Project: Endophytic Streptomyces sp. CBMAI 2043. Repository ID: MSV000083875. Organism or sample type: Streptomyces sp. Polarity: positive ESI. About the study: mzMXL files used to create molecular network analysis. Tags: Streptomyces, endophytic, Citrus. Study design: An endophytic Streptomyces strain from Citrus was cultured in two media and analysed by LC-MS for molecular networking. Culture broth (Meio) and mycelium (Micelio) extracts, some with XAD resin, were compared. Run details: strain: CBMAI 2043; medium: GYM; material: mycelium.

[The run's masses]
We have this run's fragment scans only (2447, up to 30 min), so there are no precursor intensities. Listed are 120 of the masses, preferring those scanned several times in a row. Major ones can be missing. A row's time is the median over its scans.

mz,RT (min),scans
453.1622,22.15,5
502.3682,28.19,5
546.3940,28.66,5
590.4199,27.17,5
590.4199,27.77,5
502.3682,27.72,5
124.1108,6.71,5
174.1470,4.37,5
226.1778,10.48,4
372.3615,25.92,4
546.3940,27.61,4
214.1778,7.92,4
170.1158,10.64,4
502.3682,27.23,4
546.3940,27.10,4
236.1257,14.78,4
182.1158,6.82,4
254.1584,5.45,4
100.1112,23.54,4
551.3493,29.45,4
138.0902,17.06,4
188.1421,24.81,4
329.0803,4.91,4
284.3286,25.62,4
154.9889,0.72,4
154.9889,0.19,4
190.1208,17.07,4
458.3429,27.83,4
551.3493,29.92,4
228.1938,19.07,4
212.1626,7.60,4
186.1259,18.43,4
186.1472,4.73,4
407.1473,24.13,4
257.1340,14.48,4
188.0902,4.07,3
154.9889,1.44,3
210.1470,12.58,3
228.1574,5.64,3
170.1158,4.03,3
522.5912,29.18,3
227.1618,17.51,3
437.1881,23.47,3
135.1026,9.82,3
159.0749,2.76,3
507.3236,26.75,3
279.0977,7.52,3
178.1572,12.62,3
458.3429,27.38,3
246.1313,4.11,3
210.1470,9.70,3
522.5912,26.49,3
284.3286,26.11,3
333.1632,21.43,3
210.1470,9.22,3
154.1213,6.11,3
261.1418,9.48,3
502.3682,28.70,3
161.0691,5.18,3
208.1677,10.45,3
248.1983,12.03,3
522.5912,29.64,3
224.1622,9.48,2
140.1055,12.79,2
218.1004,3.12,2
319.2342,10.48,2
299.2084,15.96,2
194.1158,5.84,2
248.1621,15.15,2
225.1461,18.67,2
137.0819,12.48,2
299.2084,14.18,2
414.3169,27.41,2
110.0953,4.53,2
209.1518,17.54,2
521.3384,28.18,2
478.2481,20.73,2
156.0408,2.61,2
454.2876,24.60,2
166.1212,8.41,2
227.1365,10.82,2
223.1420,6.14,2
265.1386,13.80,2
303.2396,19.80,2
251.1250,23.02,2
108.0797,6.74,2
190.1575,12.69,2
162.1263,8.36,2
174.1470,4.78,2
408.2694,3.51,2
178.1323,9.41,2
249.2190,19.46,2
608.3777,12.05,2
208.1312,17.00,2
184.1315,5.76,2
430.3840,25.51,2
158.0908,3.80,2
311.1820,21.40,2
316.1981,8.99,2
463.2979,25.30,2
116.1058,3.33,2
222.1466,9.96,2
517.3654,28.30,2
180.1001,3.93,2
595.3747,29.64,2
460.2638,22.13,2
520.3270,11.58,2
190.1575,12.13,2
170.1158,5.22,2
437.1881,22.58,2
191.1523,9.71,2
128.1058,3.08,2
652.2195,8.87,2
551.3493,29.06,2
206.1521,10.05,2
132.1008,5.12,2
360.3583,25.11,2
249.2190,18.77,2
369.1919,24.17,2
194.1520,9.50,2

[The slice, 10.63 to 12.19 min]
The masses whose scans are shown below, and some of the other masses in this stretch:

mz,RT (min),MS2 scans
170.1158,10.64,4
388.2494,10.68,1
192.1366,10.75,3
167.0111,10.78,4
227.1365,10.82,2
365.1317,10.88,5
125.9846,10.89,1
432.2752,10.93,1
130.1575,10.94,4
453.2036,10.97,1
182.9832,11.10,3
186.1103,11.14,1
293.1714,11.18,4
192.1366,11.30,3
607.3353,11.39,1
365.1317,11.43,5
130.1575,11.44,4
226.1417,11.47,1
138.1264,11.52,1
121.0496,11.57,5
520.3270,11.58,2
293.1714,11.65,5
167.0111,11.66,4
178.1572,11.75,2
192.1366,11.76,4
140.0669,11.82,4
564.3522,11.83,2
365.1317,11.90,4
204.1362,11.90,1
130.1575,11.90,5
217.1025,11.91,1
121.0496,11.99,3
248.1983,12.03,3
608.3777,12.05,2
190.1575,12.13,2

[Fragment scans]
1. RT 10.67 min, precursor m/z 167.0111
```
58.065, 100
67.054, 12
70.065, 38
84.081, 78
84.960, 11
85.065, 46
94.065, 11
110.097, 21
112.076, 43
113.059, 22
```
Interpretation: No formula scored well. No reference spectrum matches.

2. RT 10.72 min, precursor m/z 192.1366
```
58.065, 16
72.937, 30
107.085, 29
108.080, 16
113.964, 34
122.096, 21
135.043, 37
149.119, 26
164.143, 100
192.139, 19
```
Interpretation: Likely formula C12H17NO ([M+H]+, ion C12H18NO+). Estimated probability 0.83.
Peaks: 58.065 C3H8N+; 107.085 C8H11+; 108.080 C7H10N+; 122.096 C8H12N+; 149.119 C10H15N+•; 164.143 C11H18N+; 192.139 precursor

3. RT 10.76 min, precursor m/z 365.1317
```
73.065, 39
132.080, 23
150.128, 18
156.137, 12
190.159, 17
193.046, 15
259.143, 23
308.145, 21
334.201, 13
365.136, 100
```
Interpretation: Fragments with one fitting formula: 150.128 C10H16N+. No formula scored well. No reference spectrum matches.

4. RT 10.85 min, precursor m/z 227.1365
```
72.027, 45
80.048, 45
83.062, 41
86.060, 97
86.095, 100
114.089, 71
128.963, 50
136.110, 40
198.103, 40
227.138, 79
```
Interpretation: Composition C11H19N2O3+; not identified further. A better scan would help confirm this. Some main peaks are unassigned, so the spectrum may be mixed.

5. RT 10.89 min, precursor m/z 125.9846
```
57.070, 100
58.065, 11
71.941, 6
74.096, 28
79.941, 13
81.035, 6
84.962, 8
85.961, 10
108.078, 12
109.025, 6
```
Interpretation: No formula scored well. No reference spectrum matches.

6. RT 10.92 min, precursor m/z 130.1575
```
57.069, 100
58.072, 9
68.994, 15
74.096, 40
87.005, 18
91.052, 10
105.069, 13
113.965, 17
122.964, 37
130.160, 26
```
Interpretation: Best ion formula, uncertain: C8H20N+. Estimated probability 0.59.
Peaks: 57.069 C4H9+; 74.096 C4H12N+; 130.160 precursor

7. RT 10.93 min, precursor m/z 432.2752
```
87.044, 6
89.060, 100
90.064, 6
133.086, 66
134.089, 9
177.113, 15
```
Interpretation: Likely Nonaethylene glycol, OCCOCCOCCOCCOCCOCCOCCOCCOCCO (C18H38O10, [M+NH4]+). Estimated probability 0.86. Class: Organooxygen compounds.
Peaks: 87.044 C4H7O2+; 89.060 C4H9O2+; 133.086 C6H13O3+; 177.113 C8H17O4+
Structure candidates for C18H38O10 [M+NH4]+, most likely first: Nonaethylene glycol, OCCOCCOCCOCCOCCOCCOCCOCCOCCO 86%; not listed 14%

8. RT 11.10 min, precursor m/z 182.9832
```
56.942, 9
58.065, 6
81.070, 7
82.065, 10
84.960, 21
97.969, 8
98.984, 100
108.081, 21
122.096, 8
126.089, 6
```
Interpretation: Reads as inorganic or metal-containing ion. A better scan would help confirm this. Estimated probability 0.78.

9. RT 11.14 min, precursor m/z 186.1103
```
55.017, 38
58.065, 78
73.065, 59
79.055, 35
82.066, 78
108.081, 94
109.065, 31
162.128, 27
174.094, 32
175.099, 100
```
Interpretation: Best ion formula, uncertain: C9H16NO3+. Estimated probability 0.87.
Peaks: 55.017 C3H3O+; 58.065 C3H8N+; 73.065 C4H9O+; 79.055 C6H7+; 82.066 C5H8N+; 108.081 C7H10N+; 109.065 C7H9O+
Structure candidates for C9H15NO3 [M+H]+, most likely first: Ecgonine, CN1C2CCC1C(C(=O)O)C(O)C2 10%; Bao gong teng A, CC(=O)OC1CC2NC1CCC2O 6%; not listed 84%

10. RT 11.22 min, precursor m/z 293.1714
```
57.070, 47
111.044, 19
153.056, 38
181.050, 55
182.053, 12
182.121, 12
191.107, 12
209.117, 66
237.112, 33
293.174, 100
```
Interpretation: Mass differences fit C4H8 to 237.112. Fragments with one fitting formula: 57.070 C4H9+. No formula scored well. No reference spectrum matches.

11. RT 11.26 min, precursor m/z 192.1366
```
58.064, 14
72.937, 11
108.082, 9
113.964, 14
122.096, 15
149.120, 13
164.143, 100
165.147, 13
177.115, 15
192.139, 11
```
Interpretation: Likely formula C12H17NO ([M+H]+, ion C12H18NO+). Estimated probability 0.84.
Peaks: 58.064 C3H8N+; 122.096 C8H12N+; 149.120 C10H15N+•; 164.143 C11H18N+; 192.139 precursor

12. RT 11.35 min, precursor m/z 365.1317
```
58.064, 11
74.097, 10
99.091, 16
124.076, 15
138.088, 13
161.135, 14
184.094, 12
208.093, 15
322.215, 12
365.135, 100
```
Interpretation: Fragments with one fitting formula: 99.091 C5H11N2+, 74.097 C4H12N+, 58.064 C3H8N+. No formula scored well. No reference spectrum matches.

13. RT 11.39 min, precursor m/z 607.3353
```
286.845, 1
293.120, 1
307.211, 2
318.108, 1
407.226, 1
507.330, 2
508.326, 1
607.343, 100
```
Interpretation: Likely formula C27H48N6O8 ([M+Na]+, ion C27H48N6NaO8+). Another ion of the same compound would help confirm this. Estimated probability 0.71.
Peaks: 318.108 C15H16N3O5+; 507.330 C25H43N6O5+; 607.343 precursor

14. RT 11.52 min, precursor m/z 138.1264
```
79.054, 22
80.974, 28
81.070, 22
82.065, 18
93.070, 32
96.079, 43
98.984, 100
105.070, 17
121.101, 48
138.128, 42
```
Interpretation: Likely formula C9H15N ([M+H]+, ion C9H16N+). Some main peaks are unassigned, so the spectrum may be mixed.

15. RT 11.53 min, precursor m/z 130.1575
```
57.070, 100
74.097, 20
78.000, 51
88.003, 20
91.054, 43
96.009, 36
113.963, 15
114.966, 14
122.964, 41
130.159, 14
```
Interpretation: Best ion formula, uncertain: C8H20N+. Some main peaks are unassigned, so the spectrum may be mixed.

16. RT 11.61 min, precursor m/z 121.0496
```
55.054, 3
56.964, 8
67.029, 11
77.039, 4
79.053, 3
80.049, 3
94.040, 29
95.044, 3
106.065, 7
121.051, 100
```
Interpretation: [M+H]+ of C5H4N4; best candidate, uncertain: Purine, c1ncc2nc[nH]c2n1. Estimated probability 0.68.
Peaks: 67.029 C3H3N2+; 94.040 C4H4N3+; 121.051 precursor
Structure candidates for C5H4N4 [M+H]+, most likely first: Purine, c1ncc2nc[nH]c2n1 68%; 2,4,7,8-tetrazabicyclo[4.2.1]nona-1(8),2,4,6(9)-tetraene, C1=NC=Nc2cc1[nH]n2 3%; not listed 29%

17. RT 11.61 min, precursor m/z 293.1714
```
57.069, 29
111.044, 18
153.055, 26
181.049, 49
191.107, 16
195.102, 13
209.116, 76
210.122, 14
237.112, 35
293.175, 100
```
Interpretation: Best ion formula, uncertain: C17H25O4+. A better scan would help confirm this. Estimated probability 0.76.
Peaks: 57.069 C4H9+; 111.044 C6H7O2+; 153.055 C8H9O3+; 181.049 C9H9O4+; 191.107 C12H15O2+; 195.102 C11H15O3+; 237.112 C13H17O4+; 293.175 precursor

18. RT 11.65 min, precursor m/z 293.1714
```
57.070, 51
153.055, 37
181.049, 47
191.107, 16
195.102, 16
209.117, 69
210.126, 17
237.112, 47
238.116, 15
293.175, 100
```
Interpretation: Mass differences fit C4H8 to 237.112. Tentative formulas, best first: C17H25O4+ 0.52. Top candidate: [M+H]+ of C17H24O4. Under C17H25O4+: assigned product ions: 237.112 C13H17O4+, 209.117 C12H17O3+, 195.102 C11H15O3+, 191.107 C12H15O2+, 181.049 C9H9O4+, 153.055 C8H9O3+, 57.070 C4H9+. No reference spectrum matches.

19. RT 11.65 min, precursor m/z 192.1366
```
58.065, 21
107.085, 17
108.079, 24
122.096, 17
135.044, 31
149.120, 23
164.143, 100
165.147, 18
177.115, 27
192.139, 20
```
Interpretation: Likely formula C12H17NO ([M+H]+, ion C12H18NO+). Estimated probability 0.83.
Peaks: 58.065 C3H8N+; 107.085 C8H11+; 122.096 C8H12N+; 149.120 C10H15N+•; 164.143 C11H18N+; 192.139 precursor

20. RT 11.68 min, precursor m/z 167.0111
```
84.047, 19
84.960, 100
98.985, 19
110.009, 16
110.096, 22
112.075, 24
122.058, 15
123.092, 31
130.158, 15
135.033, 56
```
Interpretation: No formula scored well. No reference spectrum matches.

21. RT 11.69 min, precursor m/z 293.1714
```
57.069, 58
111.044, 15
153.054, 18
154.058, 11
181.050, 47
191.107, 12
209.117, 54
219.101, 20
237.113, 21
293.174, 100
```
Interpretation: Best ion formula, uncertain: C17H25O4+. A better scan would help confirm this. Estimated probability 0.78.
Peaks: 57.069 C4H9+; 111.044 C6H7O2+; 181.050 C9H9O4+; 191.107 C12H15O2+; 209.117 C12H17O3+; 219.101 C13H15O3+; 237.113 C13H17O4+; 293.174 precursor

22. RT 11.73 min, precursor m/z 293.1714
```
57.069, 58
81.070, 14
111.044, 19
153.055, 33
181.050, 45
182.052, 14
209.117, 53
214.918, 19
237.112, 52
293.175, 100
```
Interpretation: Best ion formula, uncertain: C17H25O4+. A better scan would help confirm this. Estimated probability 0.77.
Peaks: 57.069 C4H9+; 81.070 C6H9+; 111.044 C6H7O2+; 153.055 C8H9O3+; 181.050 C9H9O4+; 209.117 C12H17O3+; 237.112 C13H17O4+; 293.175 precursor

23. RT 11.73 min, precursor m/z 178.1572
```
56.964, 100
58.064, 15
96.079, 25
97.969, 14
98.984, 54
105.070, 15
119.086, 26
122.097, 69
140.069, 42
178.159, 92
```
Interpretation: Best ion formula, uncertain: C12H20N+. The call may need more than this one scan.

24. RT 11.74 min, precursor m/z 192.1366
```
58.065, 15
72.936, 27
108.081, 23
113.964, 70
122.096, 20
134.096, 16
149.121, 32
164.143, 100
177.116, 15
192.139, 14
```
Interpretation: Likely formula C12H17NO ([M+H]+, ion C12H18NO+).

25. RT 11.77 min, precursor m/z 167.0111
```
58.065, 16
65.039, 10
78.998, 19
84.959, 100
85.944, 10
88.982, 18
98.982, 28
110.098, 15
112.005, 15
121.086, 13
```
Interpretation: No formula scored well. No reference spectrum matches.

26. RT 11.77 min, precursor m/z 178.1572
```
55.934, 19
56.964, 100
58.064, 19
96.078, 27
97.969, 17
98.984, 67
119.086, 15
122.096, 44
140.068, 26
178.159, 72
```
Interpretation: Best ion formula, uncertain: C12H20N+. The call may need more than this one scan. Some main peaks are unassigned, so the spectrum may be mixed.

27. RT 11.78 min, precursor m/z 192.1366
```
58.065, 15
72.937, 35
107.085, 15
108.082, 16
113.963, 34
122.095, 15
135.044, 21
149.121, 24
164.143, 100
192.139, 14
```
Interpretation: Composition C12H18NO+; not identified further. A better scan would help confirm this. Estimated probability 0.96.
Peaks: 58.065 C3H8N+; 107.085 C8H11+; 149.121 C10H15N+•; 164.143 C11H18N+; 192.139 precursor

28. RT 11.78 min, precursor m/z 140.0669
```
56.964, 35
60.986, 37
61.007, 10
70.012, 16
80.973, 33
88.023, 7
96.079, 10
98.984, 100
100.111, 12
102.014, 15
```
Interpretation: Best ion formula, uncertain: C5H11NNaO2+. The call may need more than this one scan. Some main peaks are unassigned, so the spectrum may be mixed.

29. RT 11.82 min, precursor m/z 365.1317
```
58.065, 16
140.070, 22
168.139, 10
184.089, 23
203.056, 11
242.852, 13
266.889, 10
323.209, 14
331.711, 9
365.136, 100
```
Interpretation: Fragments with one fitting formula: 58.065 C3H8N+. Tentative formulas, best first: C17H21N2O7+ 0.27. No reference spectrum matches.

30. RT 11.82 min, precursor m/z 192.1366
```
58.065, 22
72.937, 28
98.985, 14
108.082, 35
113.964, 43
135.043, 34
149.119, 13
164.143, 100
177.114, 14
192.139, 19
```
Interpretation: Composition C12H18NO+; not identified further. A better scan would help confirm this.

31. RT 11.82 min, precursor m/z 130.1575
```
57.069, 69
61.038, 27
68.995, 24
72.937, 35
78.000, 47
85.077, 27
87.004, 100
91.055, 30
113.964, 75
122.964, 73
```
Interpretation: Best ion formula, uncertain: C8H20N+. The call may need more than this one scan. Some main peaks are unassigned, so the spectrum may be mixed.

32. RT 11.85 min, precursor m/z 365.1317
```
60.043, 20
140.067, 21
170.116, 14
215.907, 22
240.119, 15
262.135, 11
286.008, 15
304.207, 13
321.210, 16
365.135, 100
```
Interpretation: No formula scored well. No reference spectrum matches.

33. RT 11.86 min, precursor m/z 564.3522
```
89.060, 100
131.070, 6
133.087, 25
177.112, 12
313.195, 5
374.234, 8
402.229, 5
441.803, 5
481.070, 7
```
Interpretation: Fragments with one fitting formula: 133.087 C6H13O3+, 131.070 C6H11O3+, 89.060 C4H9O2+. Often a marker: 133.087 (polyethylene glycol unit), 89.060 (polyethylene glycol unit); isomers are possible. No formula scored well. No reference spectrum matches.

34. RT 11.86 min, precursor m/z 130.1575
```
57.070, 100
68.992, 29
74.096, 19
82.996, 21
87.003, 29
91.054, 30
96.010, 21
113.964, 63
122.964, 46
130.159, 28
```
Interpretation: Best ion formula, uncertain: C8H20N+. Some main peaks are unassigned, so the spectrum may be mixed.

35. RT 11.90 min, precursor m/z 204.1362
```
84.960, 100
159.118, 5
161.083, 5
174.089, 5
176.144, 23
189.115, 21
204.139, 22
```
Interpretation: Best ion formula, uncertain: C13H18NO+. The call may need more than this one scan. Some main peaks are unassigned, so the spectrum may be mixed.

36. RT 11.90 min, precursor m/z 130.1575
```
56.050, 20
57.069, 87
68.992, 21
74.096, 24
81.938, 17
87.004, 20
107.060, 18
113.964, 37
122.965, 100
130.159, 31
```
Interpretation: Best ion formula, uncertain: C8H20N+. Some main peaks are unassigned, so the spectrum may be mixed.

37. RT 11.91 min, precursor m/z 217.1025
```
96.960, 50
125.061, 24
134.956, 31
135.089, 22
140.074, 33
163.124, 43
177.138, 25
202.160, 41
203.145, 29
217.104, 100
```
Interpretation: No formula scored well. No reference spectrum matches.

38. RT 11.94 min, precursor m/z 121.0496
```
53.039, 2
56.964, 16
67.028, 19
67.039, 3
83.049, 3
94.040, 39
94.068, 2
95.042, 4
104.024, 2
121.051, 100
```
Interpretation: [M+H]+ of C5H4N4; best candidate, uncertain: Purine, c1ncc2nc[nH]c2n1. Estimated probability 0.69.
Peaks: 67.028 C3H3N2+; 94.040 C4H4N3+; 121.051 precursor
Structure candidates for C5H4N4 [M+H]+, most likely first: Purine, c1ncc2nc[nH]c2n1 69%; 2,4,7,8-tetrazabicyclo[4.2.1]nona-1(8),2,4,6(9)-tetraene, C1=NC=Nc2cc1[nH]n2 3%; not listed 28%

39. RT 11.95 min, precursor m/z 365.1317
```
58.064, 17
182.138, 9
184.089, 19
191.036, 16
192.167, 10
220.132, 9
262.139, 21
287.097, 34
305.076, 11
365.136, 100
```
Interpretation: Fragments with one fitting formula: 58.064 C3H8N+. No formula scored well. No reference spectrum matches.

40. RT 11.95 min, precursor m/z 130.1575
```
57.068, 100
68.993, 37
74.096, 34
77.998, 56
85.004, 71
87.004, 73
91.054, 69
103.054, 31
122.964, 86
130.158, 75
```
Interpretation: Composition C8H20N+; not identified further. A better scan would help confirm this. Some main peaks are unassigned, so the spectrum may be mixed.

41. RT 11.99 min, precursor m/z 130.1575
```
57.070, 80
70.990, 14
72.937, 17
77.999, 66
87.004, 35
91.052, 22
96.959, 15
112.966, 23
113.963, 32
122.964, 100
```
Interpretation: Best ion formula, uncertain: C8H20N+. Some main peaks are unassigned, so the spectrum may be mixed.

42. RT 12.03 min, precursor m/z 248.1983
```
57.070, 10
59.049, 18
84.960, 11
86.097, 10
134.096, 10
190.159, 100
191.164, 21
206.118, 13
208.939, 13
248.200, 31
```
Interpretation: Likely formula C16H25NO ([M+H]+, ion C16H26NO+). Estimated probability 0.83.
Peaks: 57.070 C4H9+; 59.049 C3H7O+; 86.097 C5H12N+; 134.096 C9H12N+; 190.159 C13H20N+; 248.200 precursor

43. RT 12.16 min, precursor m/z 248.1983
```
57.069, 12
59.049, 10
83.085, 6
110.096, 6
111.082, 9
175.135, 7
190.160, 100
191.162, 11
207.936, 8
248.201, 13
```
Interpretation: Likely formula C16H25NO ([M+H]+, ion C16H26NO+). Estimated probability 0.84.
Peaks: 59.049 C3H7O+; 83.085 C6H11+; 110.096 C7H12N+; 190.160 C13H20N+; 248.201 precursor
Structure candidates for C16H25NO [M+H]+, most likely first: 4-(4-tert-butyl-2,6-dimethylanilino)butan-2-one, CC(=O)CCNc1c(C)cc(C(C)(C)C)cc1C 14%; 4-(5-tert-butyl-N,2-dimethylanilino)butan-2-one, CC(=O)CCN(C)c1cc(C(C)(C)C)ccc1C 6%; 4-(4-tert-butyl-N,2-dimethylanilino)butan-2-one, CC(=O)CCN(C)c1ccc(C(C)(C)C)cc1C 3%; not listed 77%

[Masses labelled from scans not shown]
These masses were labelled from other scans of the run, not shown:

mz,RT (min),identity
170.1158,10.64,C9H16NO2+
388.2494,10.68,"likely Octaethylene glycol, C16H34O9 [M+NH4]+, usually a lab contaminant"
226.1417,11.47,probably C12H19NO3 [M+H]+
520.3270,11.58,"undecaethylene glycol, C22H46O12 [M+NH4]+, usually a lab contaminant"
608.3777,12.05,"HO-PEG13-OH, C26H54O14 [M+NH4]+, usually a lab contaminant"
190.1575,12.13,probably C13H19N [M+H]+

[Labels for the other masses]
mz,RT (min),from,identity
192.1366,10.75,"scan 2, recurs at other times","probably C12H17NO [M+H]+ (perhaps background, or a peak's tail)"
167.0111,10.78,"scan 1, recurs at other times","unlabelled (perhaps background, or a peak's tail)"
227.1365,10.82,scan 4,probably C11H19N2O3+ (the spectrum may be mixed)
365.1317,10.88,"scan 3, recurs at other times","unlabelled (perhaps background, or a peak's tail)"
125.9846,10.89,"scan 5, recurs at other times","unlabelled (perhaps background, or a peak's tail)"
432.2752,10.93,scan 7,"likely Nonaethylene glycol, C18H38O10 [M+NH4]+, usually a lab contaminant"
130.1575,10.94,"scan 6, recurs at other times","tentatively C8H20N+ (perhaps background, or a peak's tail)"
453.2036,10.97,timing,"probably [M+K]+ of the molecule that gives 432.2752 (likely Nonaethylene glycol), usually a lab contaminant"
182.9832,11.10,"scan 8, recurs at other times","probably an inorganic or metal-containing ion (perhaps background, or a peak's tail)"
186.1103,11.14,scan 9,tentatively C9H16NO3+
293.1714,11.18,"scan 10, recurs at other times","unlabelled (perhaps background, or a peak's tail)"
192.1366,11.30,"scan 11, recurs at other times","probably C12H17NO [M+H]+ (perhaps background, or a peak's tail)"
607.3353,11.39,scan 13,probably C27H48N6O8 [M+Na]+
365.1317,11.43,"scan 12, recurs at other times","unlabelled (perhaps background, or a peak's tail)"
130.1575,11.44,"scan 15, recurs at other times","tentatively C8H20N+ (the spectrum may be mixed) (perhaps background, or a peak's tail)"
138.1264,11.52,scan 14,probably C9H15N [M+H]+ (the spectrum may be mixed)
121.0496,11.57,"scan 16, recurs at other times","tentatively Purine, C5H4N4 [M+H]+ (perhaps background, or a peak's tail)"
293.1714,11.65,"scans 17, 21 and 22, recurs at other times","tentatively C17H25O4+ (perhaps background, or a peak's tail)"
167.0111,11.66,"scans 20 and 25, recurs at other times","unlabelled (perhaps background, or a peak's tail)"
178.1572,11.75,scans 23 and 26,tentatively C12H20N+
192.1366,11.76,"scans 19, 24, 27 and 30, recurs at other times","probably C12H17NO [M+H]+ (perhaps background, or a peak's tail)"
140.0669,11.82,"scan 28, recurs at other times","tentatively C5H11NNaO2+ (the spectrum may be mixed) (perhaps background, or a peak's tail)"
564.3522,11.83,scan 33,unlabelled
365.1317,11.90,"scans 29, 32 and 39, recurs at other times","unlabelled (perhaps background, or a peak's tail)"
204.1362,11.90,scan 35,tentatively C13H18NO+ (the spectrum may be mixed)
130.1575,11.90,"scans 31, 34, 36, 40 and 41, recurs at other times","tentatively C8H20N+ (the spectrum may be mixed) (perhaps background, or a peak's tail)"
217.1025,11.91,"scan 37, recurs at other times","unlabelled (perhaps background, or a peak's tail)"
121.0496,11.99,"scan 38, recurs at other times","tentatively Purine, C5H4N4 [M+H]+ (perhaps background, or a peak's tail)"
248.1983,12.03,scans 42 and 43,probably C16H25NO [M+H]+

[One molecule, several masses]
- At 10.93 min, 2 masses probably come from one molecule, likely Nonaethylene glycol (C18H38O10), usually a lab contaminant: 432.2752 [M+NH4]+ and 453.2036 [M+K]+.